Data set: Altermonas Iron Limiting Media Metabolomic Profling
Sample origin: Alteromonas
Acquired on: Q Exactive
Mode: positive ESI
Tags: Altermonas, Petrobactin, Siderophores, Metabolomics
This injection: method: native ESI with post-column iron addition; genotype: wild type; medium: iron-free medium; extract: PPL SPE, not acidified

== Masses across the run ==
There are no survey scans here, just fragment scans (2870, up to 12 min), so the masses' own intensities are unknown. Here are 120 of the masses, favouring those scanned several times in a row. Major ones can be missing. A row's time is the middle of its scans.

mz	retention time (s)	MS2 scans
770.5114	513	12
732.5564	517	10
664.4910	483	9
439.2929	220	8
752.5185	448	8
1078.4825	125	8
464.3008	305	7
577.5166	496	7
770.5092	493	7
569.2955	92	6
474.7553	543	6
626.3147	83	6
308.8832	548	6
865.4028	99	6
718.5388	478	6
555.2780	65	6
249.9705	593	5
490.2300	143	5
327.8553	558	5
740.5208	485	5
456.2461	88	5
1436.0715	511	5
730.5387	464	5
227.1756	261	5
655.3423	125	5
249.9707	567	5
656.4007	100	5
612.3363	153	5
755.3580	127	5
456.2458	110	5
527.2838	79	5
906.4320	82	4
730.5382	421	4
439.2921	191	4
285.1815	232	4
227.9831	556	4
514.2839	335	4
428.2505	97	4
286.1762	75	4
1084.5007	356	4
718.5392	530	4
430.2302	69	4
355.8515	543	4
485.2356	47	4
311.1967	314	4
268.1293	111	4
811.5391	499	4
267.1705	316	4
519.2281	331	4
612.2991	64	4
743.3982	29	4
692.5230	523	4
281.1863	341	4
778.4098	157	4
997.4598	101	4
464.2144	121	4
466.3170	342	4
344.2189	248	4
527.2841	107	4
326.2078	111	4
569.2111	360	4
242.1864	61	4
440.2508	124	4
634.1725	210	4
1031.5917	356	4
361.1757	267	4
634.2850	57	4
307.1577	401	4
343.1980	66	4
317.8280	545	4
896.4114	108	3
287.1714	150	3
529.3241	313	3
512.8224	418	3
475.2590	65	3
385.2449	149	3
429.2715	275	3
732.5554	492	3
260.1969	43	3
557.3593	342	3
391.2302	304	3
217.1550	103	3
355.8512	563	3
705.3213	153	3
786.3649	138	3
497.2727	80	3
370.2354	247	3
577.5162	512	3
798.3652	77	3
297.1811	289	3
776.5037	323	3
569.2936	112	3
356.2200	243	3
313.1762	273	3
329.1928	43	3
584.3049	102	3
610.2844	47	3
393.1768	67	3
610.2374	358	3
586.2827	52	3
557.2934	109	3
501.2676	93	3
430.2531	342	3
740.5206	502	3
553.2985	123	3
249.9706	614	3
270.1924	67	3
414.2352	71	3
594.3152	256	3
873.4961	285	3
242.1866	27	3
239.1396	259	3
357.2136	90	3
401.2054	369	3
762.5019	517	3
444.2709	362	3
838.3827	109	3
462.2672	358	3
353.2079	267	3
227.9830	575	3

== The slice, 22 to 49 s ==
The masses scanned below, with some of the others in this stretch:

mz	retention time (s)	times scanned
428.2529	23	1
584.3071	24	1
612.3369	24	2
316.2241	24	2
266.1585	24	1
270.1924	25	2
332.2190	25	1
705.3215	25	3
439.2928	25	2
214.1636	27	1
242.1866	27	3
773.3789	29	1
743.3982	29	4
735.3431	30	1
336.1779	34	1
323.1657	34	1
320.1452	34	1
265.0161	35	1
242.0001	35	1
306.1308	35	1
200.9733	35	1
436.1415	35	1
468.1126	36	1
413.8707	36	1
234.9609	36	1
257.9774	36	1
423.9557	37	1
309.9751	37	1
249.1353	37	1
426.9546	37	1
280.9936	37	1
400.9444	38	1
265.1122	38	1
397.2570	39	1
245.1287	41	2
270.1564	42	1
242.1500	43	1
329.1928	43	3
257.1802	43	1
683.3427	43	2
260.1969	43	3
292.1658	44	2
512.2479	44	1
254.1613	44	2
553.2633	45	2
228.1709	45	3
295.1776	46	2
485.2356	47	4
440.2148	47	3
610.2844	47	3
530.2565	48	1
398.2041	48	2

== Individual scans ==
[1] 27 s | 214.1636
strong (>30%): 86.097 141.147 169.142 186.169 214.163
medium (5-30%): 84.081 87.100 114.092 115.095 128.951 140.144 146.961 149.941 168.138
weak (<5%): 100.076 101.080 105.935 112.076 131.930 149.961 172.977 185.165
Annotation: Precursor loses CO to 186.169, CH3NO to 169.142. Low-mass fragments fit 140.144 C9H18N+, 86.097 C5H12N+, 84.081 C5H10N+. Possible markers: 86.097 (leucine or isoleucine immonium), 84.081 (lysine or pipecolate immonium).

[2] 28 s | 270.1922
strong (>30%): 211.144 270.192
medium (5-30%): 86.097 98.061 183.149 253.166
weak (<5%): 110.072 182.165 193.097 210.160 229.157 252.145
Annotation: [M+H]+ of C12H23N5O2; a weak lead is cyclo(L-Leu-Arg), CC(C)CC1NC(=O)C(CCCNC(=N)N)NC1=O or something close to it. Class: Carboxylic acids and derivatives.
Assigned peaks: 270.192: precursor | 253.166: C12H21N4O2+ (NH3 lost) | 211.144: C11H19N2O2+ (CH5N3 lost) | 183.149: C10H19N2O+ (C2H5N3O lost) | 182.165: C10H20N3+ (C2H4N2O2 lost) | 110.072: C5H8N3+ | 98.061: C5H8NO+ | 86.097: C5H12N+
Structure candidates for C12H23N5O2 [M+H]+, most likely first: 36% cyclo(L-Leu-Arg), CC(C)CC1NC(=O)C(CCCNC(=N)N)NC1=O | 8% CCC(C)C1NC(=O)C(CCCNC(=N)N)NC1=O (in silico) | 56% other

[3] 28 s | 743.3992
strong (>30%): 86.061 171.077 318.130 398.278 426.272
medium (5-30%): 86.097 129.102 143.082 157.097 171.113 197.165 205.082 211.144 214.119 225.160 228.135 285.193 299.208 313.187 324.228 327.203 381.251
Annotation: Low-mass fragments fit 171.113 C8H15N2O2+, 171.077 C7H11N2O3+, 157.097 C7H13N2O2+, 143.082 C6H11N2O2+, 129.102 C6H13N2O+, 86.097 C5H12N+, 86.061 C4H8NO+. Possible markers: 86.097 (leucine or isoleucine immonium).

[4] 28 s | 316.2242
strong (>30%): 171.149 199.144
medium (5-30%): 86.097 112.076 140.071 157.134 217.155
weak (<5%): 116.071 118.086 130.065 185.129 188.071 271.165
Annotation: [M+H]+ of C15H29N3O4; a weak lead is CC(C)C(N)C(=O)NC(C(=O)NC(C(=O)O)C(C)C)C(C)C or something close to it.
Assigned peaks: 217.155: C10H21N2O3+ (C5H9NO lost) | 199.144: C10H19N2O2+ | 171.149: C9H19N2O+ | 157.134: C8H17N2O+ | 140.071: C7H10NO2+ | 116.071: C5H10NO2+ | 112.076: C6H10NO+ | 86.097: C5H12N+
Structure candidates for C15H29N3O4 [M+H]+, most likely first: 40% CC(C)C(N)C(=O)NC(C(=O)NC(C(=O)O)C(C)C)C(C)C | 60% other

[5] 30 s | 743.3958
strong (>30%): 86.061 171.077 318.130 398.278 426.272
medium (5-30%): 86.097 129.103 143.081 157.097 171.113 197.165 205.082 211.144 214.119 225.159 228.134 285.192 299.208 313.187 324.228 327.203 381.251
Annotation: Ion formula probably C32H55N8O12+.
Assigned peaks: 398.278: C19H36N5O4+ | 324.228: C17H30N3O3+ | 318.130: C12H20N3O7+ | 299.208: C14H27N4O3+ | 285.192: C13H25N4O3+ | 228.134: C10H18N3O3+ | 225.159: C12H21N2O2+ | 214.119: C9H16N3O3+ | 211.144: C11H19N2O2+ | 205.082: C7H13N2O5+ | 197.165: C11H21N2O+ | 171.113: C8H15N2O2+ | 171.077: C7H11N2O3+ | 157.097: C7H13N2O2+ | 143.081: C6H11N2O2+ | 129.103: C6H13N2O+ | 86.097: C5H12N+ | 86.061: C4H8NO+

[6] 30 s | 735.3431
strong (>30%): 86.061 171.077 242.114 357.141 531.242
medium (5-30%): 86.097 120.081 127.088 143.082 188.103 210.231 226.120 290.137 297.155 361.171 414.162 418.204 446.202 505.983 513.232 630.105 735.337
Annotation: Low-mass fragments fit 171.077 C7H11N2O3+, 143.082 C6H11N2O2+, 120.081 C8H10N+, 86.097 C5H12N+, 86.061 C4H8NO+. Possible markers: 86.097 (leucine or isoleucine immonium).

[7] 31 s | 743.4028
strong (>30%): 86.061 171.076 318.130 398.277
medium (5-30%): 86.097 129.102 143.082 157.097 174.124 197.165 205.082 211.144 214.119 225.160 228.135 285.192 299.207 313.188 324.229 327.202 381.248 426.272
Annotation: Low-mass fragments fit 171.076 C7H11N2O3+, 157.097 C7H13N2O2+, 143.082 C6H11N2O2+, 129.102 C6H13N2O+, 86.097 C5H12N+, 86.061 C4H8NO+. Possible markers: 86.097 (leucine or isoleucine immonium).

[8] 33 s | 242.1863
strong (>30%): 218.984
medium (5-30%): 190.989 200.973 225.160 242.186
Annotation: The ion is C12H24N3O2+. A better scan would help confirm this. Much of the strong signal is not assigned to this ion.

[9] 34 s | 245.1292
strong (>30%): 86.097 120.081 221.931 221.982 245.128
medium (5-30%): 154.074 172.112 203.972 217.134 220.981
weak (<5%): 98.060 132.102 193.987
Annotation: [M+H]+ of C14H16N2O2; probably cyclo(L-Phe-D-Pro), O=C1NC(Cc2ccccc2)C(=O)N2CCCC12 or a near isomer. Class: Carboxylic acids and derivatives.
Assigned peaks: 245.128: precursor | 217.134: C13H17N2O+ (CO lost) | 172.112: C12H14N+ (C2H3NO2 lost) | 154.074: C7H10N2O2+• | 120.081: C8H10N+ | 98.060: C5H8NO+ | 86.097: C5H12N+

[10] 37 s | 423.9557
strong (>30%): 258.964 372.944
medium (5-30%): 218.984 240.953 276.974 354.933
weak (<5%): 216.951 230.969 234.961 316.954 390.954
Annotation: Likely inorganic or metal-containing ion.

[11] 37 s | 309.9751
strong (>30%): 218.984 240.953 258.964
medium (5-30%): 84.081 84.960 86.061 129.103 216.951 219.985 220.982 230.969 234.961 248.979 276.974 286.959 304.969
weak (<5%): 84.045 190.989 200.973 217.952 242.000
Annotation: Likely inorganic or metal-containing ion.

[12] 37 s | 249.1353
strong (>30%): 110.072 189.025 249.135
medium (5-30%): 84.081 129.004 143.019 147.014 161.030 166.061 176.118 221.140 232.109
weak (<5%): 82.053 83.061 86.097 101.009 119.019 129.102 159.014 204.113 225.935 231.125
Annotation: Ion C12H17N4O2+, likely [M+H]+ of C12H16N4O2; structure open.
Assigned peaks: 249.135: precursor | 232.109: C12H14N3O2+ (NH3 lost) | 204.113: C11H14N3O+ (CH3NO lost) | 176.118: C10H14N3+ (C2H3NO2 lost) | 166.061: C7H8N3O2+ (C5H9N lost) | 129.102: C6H13N2O+ | 110.072: C5H8N3+ | 86.097: C5H12N+ | 84.081: C5H10N+ | 83.061: C4H7N2+

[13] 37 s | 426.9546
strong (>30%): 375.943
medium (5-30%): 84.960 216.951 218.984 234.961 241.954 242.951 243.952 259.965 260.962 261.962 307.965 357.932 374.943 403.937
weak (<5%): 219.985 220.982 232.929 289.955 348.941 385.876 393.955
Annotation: Likely inorganic or metal-containing ion.

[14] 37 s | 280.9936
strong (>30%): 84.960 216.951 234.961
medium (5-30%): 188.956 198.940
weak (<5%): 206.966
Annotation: Likely inorganic or metal-containing ion.

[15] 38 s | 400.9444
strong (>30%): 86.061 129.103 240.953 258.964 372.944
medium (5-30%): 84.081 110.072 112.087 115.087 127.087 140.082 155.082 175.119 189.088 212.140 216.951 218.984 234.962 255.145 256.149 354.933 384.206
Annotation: Likely inorganic or metal-containing ion. A better scan would help confirm this.

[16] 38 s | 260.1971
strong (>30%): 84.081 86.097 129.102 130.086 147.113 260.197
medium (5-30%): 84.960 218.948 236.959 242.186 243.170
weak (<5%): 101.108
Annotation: Ion C12H26N3O3+, likely [M+H]+ of C12H25N3O3; structure open. Class: Carboxylic acids and derivatives.
Assigned peaks: 260.197: precursor | 243.170: C12H23N2O3+ (NH3 lost) | 242.186: C12H24N3O2+ (H2O lost) | 147.113: C6H15N2O2+ | 130.086: C6H12NO2+ | 129.102: C6H13N2O+ | 101.108: C5H13N2+ | 86.097: C5H12N+ | 84.081: C5H10N+
Structure candidates for C12H25N3O3 [M+H]+, most likely first: 20% isoleucyl-lysine, CCC(C)C(N)C(=O)NC(CCCCN)C(=O)O | 12% leucyllysine, CC(C)CC(N)C(=O)NC(CCCCN)C(=O)O | 68% other

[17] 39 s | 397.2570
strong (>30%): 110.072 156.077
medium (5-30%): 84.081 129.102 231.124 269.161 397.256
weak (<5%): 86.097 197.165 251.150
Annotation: [M+H]+ of C18H32N6O4; a weak lead is CC(C)CC(NC(=O)C(N)CCCCN)C(=O)NC(Cc1cnc[nH]1)C(=O)O or something close to it. Class: Polypeptides.
Assigned peaks: 397.256: precursor | 269.161: C12H21N4O3+ | 251.150: C12H19N4O2+ | 156.077: C6H10N3O2+ | 129.102: C6H13N2O+ | 110.072: C5H8N3+ | 84.081: C5H10N+
Structure candidates for C18H32N6O4 [M+H]+, most likely first: 14% CC(C)CC(NC(=O)C(N)CCCCN)C(=O)NC(Cc1cnc[nH]1)C(=O)O | 12% CCC(C)C(NC(=O)C(N)CCCCN)C(=O)NC(Cc1cnc[nH]1)C(=O)O | 74% other

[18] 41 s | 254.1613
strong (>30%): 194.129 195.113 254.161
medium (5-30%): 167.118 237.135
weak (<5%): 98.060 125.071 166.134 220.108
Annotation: [M+H]+ of C11H19N5O2; a weak lead is Verpacamide A, NC(N)=NCCCC1NC(=O)C2CCCN2C1=O or something close to it. Class: Carboxylic acids and derivatives.
Assigned peaks: 254.161: precursor | 237.135: C11H17N4O2+ (NH3 lost) | 195.113: C10H15N2O2+ (CH5N3 lost) | 194.129: C10H16N3O+ (CH4N2O lost) | 167.118: C9H15N2O+ (C2H5N3O lost) | 166.134: C9H16N3+ (C2H4N2O2 lost) | 125.071: C6H9N2O+

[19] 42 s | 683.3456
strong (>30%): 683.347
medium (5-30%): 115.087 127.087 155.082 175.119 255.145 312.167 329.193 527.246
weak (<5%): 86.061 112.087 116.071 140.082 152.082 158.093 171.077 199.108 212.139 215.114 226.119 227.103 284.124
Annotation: Ranked ion formulas (unconfirmed): C27H51N6O14+, score 0.20. Low-mass fragments fit 171.077 C7H11N2O3+, 158.093 C6H12N3O2+, 155.082 C7H11N2O2+, 152.082 C7H10N3O+, 140.082 C6H10N3O+, 127.087 C6H11N2O+, 116.071 C5H10NO2+, 115.087 C5H11N2O+, 112.087 C5H10N3+, 86.061 C4H8NO+.

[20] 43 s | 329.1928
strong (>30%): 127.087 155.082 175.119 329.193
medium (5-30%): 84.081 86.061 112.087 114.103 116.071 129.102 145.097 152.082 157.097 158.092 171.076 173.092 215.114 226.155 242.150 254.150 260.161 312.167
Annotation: [M+H]+ of C13H24N6O4; probably H-Gly-Pro-Arg-OH, NCC(=O)N1CCCC1C(=O)NC(CCCN=C(N)N)C(=O)O or a near isomer. Class: Polypeptides.
Assigned peaks: 329.193: precursor | 312.167: C13H22N5O4+ (NH3 lost) | 260.161: C11H22N3O4+ (C2H3N3 lost) | 254.150: C12H20N3O3+ (CH5N3O lost) | 242.150: C11H20N3O3+ (C2H5N3O lost) | 226.155: C11H20N3O2+ | 215.114: C8H15N4O3+ | 175.119: C6H15N4O2+ | 173.092: C7H13N2O3+ | 171.076: C7H11N2O3+ | 158.092: C6H12N3O2+ | 157.097: C7H13N2O2+ | 155.082: C7H11N2O2+ | 152.082: C7H10N3O+ | 145.097: C6H13N2O2+ | 129.102: C6H13N2O+ | 127.087: C6H11N2O+ | 116.071: C5H10NO2+ | 114.103: C5H12N3+ | 112.087: C5H10N3+ | 86.061: C4H8NO+ | 84.081: C5H10N+

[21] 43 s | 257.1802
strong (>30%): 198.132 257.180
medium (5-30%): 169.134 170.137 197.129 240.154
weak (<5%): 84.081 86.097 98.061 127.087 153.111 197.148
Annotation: Ion formula probably C11H22N5O2+. The selected precursor is its M+1 isotope peak.

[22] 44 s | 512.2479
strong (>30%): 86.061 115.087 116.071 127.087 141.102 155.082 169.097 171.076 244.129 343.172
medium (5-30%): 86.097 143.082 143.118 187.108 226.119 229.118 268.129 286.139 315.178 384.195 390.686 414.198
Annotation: Low-mass fragments fit 171.076 C7H11N2O3+, 169.097 C8H13N2O2+, 155.082 C7H11N2O2+, 143.118 C7H15N2O+, 143.082 C6H11N2O2+, 141.102 C7H13N2O+, 127.087 C6H11N2O+, 116.071 C5H10NO2+, 115.087 C5H11N2O+, 86.097 C5H12N+, 86.061 C4H8NO+. Possible markers: 86.097 (leucine or isoleucine immonium).

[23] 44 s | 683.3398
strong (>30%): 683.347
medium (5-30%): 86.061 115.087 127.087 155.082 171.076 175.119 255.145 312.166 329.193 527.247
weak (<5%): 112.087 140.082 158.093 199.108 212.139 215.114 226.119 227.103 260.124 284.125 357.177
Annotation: Ranked ion formulas (unconfirmed): C34H47N6O9+, score 0.20. Low-mass fragments fit 171.076 C7H11N2O3+, 158.093 C6H12N3O2+, 155.082 C7H11N2O2+, 140.082 C6H10N3O+, 127.087 C6H11N2O+, 115.087 C5H11N2O+, 86.061 C4H8NO+.

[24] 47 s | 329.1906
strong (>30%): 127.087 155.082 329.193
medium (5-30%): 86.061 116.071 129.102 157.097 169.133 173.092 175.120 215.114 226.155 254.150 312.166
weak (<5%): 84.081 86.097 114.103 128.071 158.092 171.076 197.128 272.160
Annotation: Ion C13H25N6O4+, likely [M+H]+ of C13H24N6O4; structure open.
Assigned peaks: 329.193: precursor | 312.166: C13H22N5O4+ (NH3 lost) | 254.150: C12H20N3O3+ (CH5N3O lost) | 226.155: C11H20N3O2+ | 215.114: C8H15N4O3+ | 175.120: C6H15N4O2+ | 173.092: C7H13N2O3+ | 169.133: C9H17N2O+ | 158.092: C6H12N3O2+ | 157.097: C7H13N2O2+ | 155.082: C7H11N2O2+ | 129.102: C6H13N2O+ | 128.071: C6H10NO2+ | 127.087: C6H11N2O+ | 116.071: C5H10NO2+ | 86.061: C4H8NO+ | 84.081: C5H10N+

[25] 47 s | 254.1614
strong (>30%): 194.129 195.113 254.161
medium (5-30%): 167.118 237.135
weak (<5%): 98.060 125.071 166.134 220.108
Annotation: [M+H]+ of C11H19N5O2; a weak lead is Verpacamide A, NC(N)=NCCCC1NC(=O)C2CCCN2C1=O or something close to it. Class: Carboxylic acids and derivatives.
Assigned peaks: 254.161: precursor | 237.135: C11H17N4O2+ (NH3 lost) | 195.113: C10H15N2O2+ (CH5N3 lost) | 194.129: C10H16N3O+ (CH4N2O lost) | 167.118: C9H15N2O+ (C2H5N3O lost)

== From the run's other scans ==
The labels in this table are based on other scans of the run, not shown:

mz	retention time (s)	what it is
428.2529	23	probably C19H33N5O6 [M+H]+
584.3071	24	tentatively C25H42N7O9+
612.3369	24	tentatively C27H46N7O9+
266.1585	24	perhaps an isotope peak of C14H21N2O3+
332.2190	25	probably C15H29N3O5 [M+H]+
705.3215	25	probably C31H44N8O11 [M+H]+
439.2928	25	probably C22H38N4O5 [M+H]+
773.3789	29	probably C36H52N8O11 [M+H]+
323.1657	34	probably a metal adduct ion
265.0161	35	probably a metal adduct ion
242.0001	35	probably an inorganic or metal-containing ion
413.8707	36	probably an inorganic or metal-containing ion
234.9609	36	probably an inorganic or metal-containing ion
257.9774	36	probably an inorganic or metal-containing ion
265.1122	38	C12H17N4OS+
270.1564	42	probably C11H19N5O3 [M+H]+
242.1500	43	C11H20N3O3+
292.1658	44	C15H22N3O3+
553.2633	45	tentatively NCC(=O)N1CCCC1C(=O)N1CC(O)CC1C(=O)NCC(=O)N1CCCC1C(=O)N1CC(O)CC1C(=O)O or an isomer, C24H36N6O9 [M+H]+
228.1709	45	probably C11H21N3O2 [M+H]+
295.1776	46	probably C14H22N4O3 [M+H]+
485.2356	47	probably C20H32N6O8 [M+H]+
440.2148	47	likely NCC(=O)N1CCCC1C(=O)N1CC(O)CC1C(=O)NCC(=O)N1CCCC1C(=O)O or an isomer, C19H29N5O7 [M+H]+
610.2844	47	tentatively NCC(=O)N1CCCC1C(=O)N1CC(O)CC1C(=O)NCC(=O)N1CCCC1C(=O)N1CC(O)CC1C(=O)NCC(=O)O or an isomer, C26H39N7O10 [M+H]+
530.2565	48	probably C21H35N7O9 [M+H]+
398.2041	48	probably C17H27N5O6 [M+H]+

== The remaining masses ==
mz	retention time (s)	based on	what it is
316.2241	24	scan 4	tentatively CC(C)C(N)C(=O)NC(C(=O)NC(C(=O)O)C(C)C)C(C)C or an isomer, C15H29N3O4 [M+H]+
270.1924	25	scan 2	tentatively cyclo(L-Leu-Arg) or an isomer, C12H23N5O2 [M+H]+
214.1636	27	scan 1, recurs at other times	unlabelled (perhaps background, or a peak's tail)
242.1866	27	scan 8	probably C12H24N3O2+ (the spectrum may be mixed)
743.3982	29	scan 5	tentatively C32H55N8O12+
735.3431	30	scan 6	unlabelled
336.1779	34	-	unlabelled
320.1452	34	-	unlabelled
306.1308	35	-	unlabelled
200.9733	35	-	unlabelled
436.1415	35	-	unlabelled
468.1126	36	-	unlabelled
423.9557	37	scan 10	probably an inorganic or metal-containing ion
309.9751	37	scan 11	probably an inorganic or metal-containing ion
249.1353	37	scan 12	probably C12H16N4O2 [M+H]+
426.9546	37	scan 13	probably an inorganic or metal-containing ion
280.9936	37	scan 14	probably an inorganic or metal-containing ion
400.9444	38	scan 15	probably an inorganic or metal-containing ion
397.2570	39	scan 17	tentatively CC(C)CC(NC(=O)C(N)CCCCN)C(=O)NC(Cc1cnc[nH]1)C(=O)O or an isomer, C18H32N6O4 [M+H]+
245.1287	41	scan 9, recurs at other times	likely cyclo(L-Phe-D-Pro) or an isomer, C14H16N2O2 [M+H]+ (perhaps background, or a peak's tail)
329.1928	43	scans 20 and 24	likely H-Gly-Pro-Arg-OH or an isomer, C13H24N6O4 [M+H]+
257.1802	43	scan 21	perhaps an isotope peak of C11H22N5O2+
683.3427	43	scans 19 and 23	unlabelled
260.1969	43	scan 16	probably C12H25N3O3 [M+H]+
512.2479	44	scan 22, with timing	probably [M+H-H2O]+ of the molecule that gives 530.2565 (C21H35N7O9)
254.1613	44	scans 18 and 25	tentatively Verpacamide A or an isomer, C11H19N5O2 [M+H]+

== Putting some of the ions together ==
- At 48 s, 2 masses probably come from one molecule, C21H35N7O9: 530.2565 [M+H]+ and 512.2479 [M+H-H2O]+.